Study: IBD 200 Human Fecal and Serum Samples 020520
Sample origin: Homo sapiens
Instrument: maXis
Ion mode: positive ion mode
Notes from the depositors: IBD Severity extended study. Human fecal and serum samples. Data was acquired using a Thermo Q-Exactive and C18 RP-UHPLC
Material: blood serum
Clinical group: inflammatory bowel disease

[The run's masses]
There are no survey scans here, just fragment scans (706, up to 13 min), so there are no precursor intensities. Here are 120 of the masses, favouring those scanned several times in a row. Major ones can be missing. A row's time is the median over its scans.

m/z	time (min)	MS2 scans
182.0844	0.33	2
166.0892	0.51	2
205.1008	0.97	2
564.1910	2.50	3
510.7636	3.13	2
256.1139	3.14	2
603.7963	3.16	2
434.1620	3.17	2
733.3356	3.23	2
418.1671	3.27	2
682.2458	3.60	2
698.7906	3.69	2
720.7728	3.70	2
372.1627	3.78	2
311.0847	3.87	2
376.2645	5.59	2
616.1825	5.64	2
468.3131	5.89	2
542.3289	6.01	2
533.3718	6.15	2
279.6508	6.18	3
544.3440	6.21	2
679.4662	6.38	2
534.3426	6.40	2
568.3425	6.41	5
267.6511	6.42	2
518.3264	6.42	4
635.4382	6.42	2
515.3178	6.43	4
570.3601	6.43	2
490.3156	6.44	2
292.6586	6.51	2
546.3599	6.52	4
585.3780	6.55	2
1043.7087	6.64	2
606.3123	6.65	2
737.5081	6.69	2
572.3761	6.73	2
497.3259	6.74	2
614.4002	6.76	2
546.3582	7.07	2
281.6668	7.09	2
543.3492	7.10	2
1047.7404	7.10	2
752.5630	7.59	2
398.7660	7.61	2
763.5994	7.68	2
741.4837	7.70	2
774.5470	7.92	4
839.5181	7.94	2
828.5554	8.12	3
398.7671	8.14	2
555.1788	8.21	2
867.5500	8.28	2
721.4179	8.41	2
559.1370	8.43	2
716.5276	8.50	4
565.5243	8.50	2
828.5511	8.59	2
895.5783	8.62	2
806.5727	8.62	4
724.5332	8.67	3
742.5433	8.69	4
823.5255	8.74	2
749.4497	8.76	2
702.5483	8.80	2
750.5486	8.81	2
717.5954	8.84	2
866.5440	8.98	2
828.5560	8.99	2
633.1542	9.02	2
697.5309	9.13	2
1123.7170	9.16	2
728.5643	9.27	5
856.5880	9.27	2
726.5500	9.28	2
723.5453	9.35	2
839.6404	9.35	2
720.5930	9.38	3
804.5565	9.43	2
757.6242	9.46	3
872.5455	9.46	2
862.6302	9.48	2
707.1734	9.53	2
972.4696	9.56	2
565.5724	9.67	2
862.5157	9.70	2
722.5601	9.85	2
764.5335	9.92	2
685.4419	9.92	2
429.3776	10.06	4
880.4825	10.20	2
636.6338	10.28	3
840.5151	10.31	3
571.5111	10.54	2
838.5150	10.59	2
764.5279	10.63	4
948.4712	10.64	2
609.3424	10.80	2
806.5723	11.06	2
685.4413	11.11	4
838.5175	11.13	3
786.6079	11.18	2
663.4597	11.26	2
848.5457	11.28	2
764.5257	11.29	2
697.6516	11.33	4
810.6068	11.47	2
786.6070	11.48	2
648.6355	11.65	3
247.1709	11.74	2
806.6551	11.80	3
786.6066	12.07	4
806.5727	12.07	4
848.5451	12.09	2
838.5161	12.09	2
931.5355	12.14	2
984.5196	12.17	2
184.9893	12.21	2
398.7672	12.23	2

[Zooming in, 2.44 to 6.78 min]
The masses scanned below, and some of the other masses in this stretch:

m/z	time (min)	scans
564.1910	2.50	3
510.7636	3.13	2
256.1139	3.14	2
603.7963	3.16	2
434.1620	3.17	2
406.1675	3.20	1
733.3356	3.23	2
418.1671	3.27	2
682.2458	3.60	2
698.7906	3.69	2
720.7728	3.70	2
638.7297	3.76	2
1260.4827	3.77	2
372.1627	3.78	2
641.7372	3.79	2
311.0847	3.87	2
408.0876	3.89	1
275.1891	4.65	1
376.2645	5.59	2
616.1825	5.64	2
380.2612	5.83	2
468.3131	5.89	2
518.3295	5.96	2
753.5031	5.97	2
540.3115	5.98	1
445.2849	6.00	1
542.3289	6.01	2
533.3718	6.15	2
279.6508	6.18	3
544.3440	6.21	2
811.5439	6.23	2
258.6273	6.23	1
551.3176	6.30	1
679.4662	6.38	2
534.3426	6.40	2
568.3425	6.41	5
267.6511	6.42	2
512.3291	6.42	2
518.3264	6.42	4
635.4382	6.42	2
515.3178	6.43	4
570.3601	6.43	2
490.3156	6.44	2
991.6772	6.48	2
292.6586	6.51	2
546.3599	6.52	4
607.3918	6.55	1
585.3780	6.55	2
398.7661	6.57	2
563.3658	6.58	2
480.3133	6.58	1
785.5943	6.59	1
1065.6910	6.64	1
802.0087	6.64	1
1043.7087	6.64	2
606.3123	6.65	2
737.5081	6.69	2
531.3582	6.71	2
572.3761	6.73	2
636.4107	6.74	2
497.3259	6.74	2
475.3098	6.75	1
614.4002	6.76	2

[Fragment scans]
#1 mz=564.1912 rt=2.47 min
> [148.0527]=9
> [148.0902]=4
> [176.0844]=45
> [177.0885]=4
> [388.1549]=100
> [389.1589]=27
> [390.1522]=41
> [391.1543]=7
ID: Likely formula C25H30ClN5O8 ([M+H]+, ion C25H31ClN5O8+). Class: Diazinanes.
Peak assignments: 176.0844 = C8H15ClNO+; 148.0527 = C6H11ClNO+
Candidates for C25H30ClN5O8 [M+H]+, with the chance of each: O=C(O)C1OC(Oc2ccc(N3CCN(CCCn4nc5ccccn5c4=O)CC3)cc2Cl)C(O)C(O)C1O (in silico) (21%); something else (79%)

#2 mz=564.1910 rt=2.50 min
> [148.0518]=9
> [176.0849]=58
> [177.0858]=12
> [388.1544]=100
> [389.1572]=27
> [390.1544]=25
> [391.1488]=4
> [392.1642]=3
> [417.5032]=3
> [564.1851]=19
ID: Likely formula C25H30ClN5O8 ([M+H]+, ion C25H31ClN5O8+). Class: Diazinanes.
Peak assignments: 564.1851 = C25H31ClN5O8+ (precursor); 148.0518 = C6H11ClNO+
Candidates for C25H30ClN5O8 [M+H]+, with the chance of each: O=C(O)C1OC(Oc2ccc(N3CCN(CCCn4nc5ccccn5c4=O)CC3)cc2Cl)C(O)C(O)C1O (in silico) (21%); something else (79%)

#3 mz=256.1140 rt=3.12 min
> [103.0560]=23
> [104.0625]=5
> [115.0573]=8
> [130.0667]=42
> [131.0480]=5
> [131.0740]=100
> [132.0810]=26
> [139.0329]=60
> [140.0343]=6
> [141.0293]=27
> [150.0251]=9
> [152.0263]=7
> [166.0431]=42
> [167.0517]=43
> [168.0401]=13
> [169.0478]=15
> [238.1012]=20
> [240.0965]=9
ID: Neutral losses: H2O to 238.1012. By mass alone: 132.0810 C9H10N+. Formula: undetermined. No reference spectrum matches.

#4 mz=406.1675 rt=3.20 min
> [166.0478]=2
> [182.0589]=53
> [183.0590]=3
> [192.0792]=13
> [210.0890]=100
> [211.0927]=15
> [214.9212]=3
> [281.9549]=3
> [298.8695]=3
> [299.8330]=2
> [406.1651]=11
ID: Tentative composition C19H25ClN5O3+.
Peak assignments: 406.1651 = C19H25ClN5O3+ (precursor); 210.0890 = C8H17ClNO3+; 192.0792 = C8H15ClNO2+

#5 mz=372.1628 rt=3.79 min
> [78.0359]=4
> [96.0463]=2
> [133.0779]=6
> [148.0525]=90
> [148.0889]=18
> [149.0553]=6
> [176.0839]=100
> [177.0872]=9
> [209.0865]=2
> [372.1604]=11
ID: Best structure, with high confidence: Trazodone, O=c1n(CCCN2CCN(c3cccc(Cl)c3)CC2)nc2ccccn12 (C19H22ClN5O, [M+H]+). Class: Diazinanes.
Peak assignments: 372.1604 = C19H23ClN5O+ (precursor); 176.0839 = C8H15ClNO+; 148.0889 = C7H15ClN+; 148.0525 = C6H11ClNO+; 133.0779 = C7H14Cl+
Candidates for C19H22ClN5O [M+H]+, with the chance of each: Trazodone, O=c1n(CCCN2CCN(c3cccc(Cl)c3)CC2)nc2ccccn12 (99%); something else (1%)

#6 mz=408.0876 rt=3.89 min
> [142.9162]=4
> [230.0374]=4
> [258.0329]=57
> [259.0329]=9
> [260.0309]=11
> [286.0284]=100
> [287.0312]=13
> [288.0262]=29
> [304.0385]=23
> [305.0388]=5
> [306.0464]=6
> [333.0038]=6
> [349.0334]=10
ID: Likely formula C19H18ClNO7 ([M+H]+, ion C19H19ClNO7+).

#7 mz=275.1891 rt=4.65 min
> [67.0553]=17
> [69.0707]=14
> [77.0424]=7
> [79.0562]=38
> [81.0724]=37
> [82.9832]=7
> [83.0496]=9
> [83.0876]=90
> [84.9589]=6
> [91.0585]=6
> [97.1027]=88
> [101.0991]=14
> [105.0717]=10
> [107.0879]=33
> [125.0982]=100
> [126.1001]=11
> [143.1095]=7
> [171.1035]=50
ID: Tentative composition C14H27O5+. A better scan would help confirm this. Some main peaks are unassigned, so the spectrum may be mixed.

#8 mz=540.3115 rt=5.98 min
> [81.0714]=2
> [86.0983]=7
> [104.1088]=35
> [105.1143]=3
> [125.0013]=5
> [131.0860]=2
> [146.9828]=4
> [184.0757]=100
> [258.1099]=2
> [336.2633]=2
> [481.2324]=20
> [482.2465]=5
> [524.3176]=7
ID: Tentative composition C26H48NNaO7P+.
Peak assignments: 481.2324 = C23H39NaO7P+ loss of C3H9N; 184.0757 = C12H10NO+

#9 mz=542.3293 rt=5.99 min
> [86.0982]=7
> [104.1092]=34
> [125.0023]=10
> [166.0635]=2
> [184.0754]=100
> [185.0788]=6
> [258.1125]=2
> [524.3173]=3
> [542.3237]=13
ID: [M+H]+ of LPC 20:5, C28H48NO7P; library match, given at the level the spectrum supports. (lysophosphatidylcholine).
Peak assignments: 542.3237 = C28H49NO7P+ (precursor); 258.1125 = C15H16NO3+; 184.0754 = C12H10NO+

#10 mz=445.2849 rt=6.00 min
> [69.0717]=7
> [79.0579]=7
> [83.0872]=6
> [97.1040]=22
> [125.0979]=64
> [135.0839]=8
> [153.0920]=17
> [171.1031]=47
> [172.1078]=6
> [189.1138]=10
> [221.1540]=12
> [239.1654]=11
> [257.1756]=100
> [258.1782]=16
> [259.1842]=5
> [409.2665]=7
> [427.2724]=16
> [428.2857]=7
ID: Tentative composition C23H41O8+. A better scan would help confirm this.

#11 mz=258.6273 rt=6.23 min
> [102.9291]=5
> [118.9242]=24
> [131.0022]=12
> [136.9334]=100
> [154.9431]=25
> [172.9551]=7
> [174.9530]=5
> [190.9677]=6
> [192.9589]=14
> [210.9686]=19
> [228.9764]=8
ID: Likely inorganic or metal-containing ion.

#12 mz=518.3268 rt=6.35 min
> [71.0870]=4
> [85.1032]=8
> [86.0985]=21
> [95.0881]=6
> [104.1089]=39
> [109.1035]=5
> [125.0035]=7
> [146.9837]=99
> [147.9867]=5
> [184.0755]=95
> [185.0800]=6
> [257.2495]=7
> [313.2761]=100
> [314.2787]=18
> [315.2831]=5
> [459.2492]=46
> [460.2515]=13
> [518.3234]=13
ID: The ion is C24H50NNaO7P+. Class: Glycerophospholipids.
Peak assignments: 518.3234 = C24H50NNaO7P+ (precursor); 459.2492 = C21H41NaO7P+ loss of C3H9N; 313.2761 = C22H35N+•; 184.0755 = C12H10NO+; 146.9837 = C4H4O4P+

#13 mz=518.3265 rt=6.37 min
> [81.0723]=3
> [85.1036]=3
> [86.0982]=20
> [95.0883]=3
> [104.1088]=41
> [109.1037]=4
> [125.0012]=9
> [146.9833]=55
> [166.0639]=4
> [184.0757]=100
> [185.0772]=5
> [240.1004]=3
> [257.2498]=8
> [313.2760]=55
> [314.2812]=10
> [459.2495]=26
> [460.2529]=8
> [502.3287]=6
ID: The ion is C24H50NNaO7P+. Class: Glycerophospholipids.
Peak assignments: 459.2495 = C21H41NaO7P+ loss of C3H9N; 313.2760 = C22H35N+•; 184.0757 = C12H10NO+; 146.9833 = C4H4O4P+

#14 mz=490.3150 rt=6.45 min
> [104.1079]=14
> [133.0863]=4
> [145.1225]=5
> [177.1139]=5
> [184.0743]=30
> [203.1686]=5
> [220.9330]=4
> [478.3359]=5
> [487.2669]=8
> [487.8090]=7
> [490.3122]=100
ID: By mass alone: 145.1225 C8H17O2+, 133.0863 C6H13O3+. Formula: undetermined. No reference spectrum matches.

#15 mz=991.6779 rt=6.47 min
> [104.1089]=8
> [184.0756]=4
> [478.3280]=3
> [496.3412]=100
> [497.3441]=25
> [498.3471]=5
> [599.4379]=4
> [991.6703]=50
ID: The ion is C48H101N2O14P2+. Class: Glycerophospholipids.

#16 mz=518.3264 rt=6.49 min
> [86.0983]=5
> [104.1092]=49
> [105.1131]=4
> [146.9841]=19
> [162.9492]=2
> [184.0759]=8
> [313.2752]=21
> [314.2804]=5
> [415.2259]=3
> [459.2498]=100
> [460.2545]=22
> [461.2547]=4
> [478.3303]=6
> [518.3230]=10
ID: Lipid LPC 16:0 (C24H50NO7P, [M+Na]+); chains and positions are not fixed.
Peak assignments: 518.3230 = C24H50NNaO7P+ (precursor); 478.3303 = C24H49NO6P+ loss of HNaO; 459.2498 = C21H41NaO7P+ loss of C3H9N; 313.2752 = C19H37O3+; 184.0759 = C12H10NO+; 146.9841 = C4H4O4P+

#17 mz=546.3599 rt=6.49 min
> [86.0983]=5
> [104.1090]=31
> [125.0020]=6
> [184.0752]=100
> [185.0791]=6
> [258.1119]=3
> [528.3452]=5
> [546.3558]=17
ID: Likely the lipid LPC 20:3 (C28H52NO7P, [M+H]+).
Peak assignments: 546.3558 = C28H53NO7P+ (precursor); 528.3452 = C28H51NO6P+ loss of H2O; 184.0752 = C12H10NO+

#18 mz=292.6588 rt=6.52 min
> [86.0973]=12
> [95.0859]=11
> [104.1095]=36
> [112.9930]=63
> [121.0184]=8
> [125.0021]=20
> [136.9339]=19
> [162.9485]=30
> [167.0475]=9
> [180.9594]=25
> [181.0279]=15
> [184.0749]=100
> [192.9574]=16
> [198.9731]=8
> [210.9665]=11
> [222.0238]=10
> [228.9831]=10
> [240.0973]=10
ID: By mass alone: 86.0973 C5H12N+. Formula: undetermined. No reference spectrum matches.

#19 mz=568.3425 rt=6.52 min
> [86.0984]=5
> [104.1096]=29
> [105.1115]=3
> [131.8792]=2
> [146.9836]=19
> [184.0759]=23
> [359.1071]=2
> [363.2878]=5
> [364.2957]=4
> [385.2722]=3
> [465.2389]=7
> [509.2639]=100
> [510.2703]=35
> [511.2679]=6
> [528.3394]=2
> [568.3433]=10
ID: Likely formula C28H52NO7P ([M+Na]+, ion C28H52NNaO7P+). Class: Glycerophospholipids.
Peak assignments: 568.3433 = C28H52NNaO7P+ (precursor); 510.2703 = C25H44NaO7P+•; 509.2639 = C25H43NaO7P+ loss of C3H9N; 465.2389 = C23H39NaO6P+; 184.0759 = C12H10NO+; 146.9836 = C4H4O4P+

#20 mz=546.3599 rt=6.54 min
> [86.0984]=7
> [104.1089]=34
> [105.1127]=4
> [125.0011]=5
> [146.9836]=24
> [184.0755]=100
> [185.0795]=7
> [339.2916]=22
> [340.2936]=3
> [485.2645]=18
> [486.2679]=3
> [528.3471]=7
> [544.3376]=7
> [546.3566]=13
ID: Tentative composition C28H53NO7P+. The call may need more than this one scan.
Peak assignments: 546.3566 = C28H53NO7P+ (precursor); 528.3471 = C28H51NO6P+ loss of H2O; 184.0755 = C12H10NO+; 146.9836 = C4H4O4P+

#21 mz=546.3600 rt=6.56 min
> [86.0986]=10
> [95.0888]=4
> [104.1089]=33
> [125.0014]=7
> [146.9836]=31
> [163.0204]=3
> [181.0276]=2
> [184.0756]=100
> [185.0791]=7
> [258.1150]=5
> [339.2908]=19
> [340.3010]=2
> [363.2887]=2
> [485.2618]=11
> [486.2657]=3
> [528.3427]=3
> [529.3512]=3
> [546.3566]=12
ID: Tentative composition C26H54NNaO7P+. The call may need more than this one scan.
Peak assignments: 546.3566 = C26H54NNaO7P+ (precursor); 339.2908 = C21H39O3+; 184.0756 = C12H10NO+; 146.9836 = C4H4O4P+

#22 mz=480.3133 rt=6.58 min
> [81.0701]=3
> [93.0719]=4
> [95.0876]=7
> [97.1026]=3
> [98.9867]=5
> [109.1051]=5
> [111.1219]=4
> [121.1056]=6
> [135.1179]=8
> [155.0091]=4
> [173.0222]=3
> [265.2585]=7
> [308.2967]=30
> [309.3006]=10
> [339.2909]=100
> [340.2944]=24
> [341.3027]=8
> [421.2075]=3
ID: lysophosphatidylethanolamine; LPE 18:1; C23H46NO7P; [M+H]+. The chain is known only by its carbons and double bonds.
Peak assignments: 339.2909 = C21H39O3+

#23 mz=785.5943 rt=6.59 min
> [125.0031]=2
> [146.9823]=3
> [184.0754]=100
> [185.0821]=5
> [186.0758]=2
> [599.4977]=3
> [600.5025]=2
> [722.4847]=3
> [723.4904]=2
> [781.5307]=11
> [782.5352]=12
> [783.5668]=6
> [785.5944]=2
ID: Tentatively the lipid PC 36:3 (C44H82NO8P, [M+H]+). What was isolated is the M+1 isotope of that ion.

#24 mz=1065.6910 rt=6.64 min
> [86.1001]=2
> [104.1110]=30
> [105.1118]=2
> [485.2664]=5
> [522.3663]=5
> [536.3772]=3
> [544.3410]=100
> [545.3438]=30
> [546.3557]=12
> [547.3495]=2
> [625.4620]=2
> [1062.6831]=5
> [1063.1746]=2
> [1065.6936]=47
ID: The ion is C52H104N2NaO14P2+. Some main peaks are unassigned, so the spectrum may be mixed.

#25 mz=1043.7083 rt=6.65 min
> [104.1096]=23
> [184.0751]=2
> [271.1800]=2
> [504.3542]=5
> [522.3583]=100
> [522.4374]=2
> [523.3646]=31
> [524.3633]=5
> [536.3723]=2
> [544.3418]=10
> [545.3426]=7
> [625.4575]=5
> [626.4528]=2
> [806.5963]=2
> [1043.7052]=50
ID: The ion is C52H105N2O14P2+. Some main peaks are unassigned, so the spectrum may be mixed.

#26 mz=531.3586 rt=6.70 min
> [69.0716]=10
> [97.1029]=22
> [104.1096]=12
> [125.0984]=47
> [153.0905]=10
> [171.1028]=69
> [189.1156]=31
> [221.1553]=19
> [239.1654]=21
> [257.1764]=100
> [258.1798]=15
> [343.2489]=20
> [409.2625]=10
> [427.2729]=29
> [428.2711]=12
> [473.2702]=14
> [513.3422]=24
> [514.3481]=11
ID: Neutral losses: H2O to 513.3422. Formula: undetermined. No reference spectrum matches.

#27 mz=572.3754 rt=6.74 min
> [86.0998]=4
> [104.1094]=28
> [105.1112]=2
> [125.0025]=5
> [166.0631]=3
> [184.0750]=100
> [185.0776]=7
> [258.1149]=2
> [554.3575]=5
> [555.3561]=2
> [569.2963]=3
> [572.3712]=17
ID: Tentatively the lipid LPC 22:4 (C30H54NO7P, [M+H]+). The call may need more than this one scan.
Peak assignments: 572.3712 = C30H55NO7P+ (precursor); 554.3575 = C30H53NO6P+ loss of H2O; 184.0750 = C12H10NO+

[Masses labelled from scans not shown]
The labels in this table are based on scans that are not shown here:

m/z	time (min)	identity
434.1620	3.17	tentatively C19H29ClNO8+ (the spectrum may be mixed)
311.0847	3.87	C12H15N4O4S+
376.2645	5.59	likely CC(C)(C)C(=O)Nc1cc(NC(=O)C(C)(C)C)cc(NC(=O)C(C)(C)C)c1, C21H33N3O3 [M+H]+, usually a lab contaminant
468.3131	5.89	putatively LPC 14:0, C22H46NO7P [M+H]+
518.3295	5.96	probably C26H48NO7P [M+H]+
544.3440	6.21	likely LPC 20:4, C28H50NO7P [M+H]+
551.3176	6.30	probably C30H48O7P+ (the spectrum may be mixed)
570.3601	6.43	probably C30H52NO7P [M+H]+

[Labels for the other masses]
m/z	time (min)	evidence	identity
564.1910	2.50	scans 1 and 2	probably C25H30ClN5O8 [M+H]+
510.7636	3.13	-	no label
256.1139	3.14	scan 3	no label
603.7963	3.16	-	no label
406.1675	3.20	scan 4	tentatively C19H25ClN5O3+
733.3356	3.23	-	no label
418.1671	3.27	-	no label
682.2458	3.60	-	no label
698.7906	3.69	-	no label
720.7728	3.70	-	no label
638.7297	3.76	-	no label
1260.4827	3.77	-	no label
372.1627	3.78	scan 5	Trazodone, C19H22ClN5O [M+H]+
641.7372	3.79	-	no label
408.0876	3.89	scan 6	probably C19H18ClNO7 [M+H]+
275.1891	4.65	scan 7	tentatively C14H27O5+ (the spectrum may be mixed)
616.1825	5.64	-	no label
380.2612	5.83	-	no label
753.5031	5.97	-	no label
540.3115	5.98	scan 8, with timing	probably [M+Na]+ of the molecule that gives 518.3295 (C26H48NO7P)
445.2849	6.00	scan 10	tentatively C23H41O8+
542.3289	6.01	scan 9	putatively LPC 20:5, C28H48NO7P [M+H]+
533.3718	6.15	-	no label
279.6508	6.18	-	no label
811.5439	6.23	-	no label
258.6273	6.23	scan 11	probably an inorganic or metal-containing ion
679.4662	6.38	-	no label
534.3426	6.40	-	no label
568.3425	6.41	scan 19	probably C28H52NO7P [M+Na]+
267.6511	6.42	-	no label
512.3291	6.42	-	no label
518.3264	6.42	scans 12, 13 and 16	LPC 16:0, C24H50NO7P [M+Na]+
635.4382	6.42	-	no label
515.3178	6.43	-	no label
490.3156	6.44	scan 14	no label
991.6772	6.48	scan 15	C48H101N2O14P2+
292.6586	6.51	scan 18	no label
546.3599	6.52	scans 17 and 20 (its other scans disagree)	likely LPC 20:3, C28H52NO7P [M+H]+
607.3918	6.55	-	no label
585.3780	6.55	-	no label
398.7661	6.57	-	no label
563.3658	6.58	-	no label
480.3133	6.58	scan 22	LPE 18:1, C23H46NO7P [M+H]+
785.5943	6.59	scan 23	perhaps an isotope peak of C44H83NO8P+
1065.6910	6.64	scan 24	probably C52H104N2NaO14P2+ (the spectrum may be mixed)
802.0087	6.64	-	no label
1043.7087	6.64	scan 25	probably C52H105N2O14P2+ (the spectrum may be mixed)
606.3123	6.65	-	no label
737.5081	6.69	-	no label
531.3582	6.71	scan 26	no label
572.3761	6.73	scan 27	tentatively LPC 22:4, C30H54NO7P [M+H]+
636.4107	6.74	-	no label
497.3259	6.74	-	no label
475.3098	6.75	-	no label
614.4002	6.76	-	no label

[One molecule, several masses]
- At 5.96 min, 2 masses probably come from one molecule, C26H48NO7P: 518.3295 [M+H]+ and 540.3115 [M+Na]+.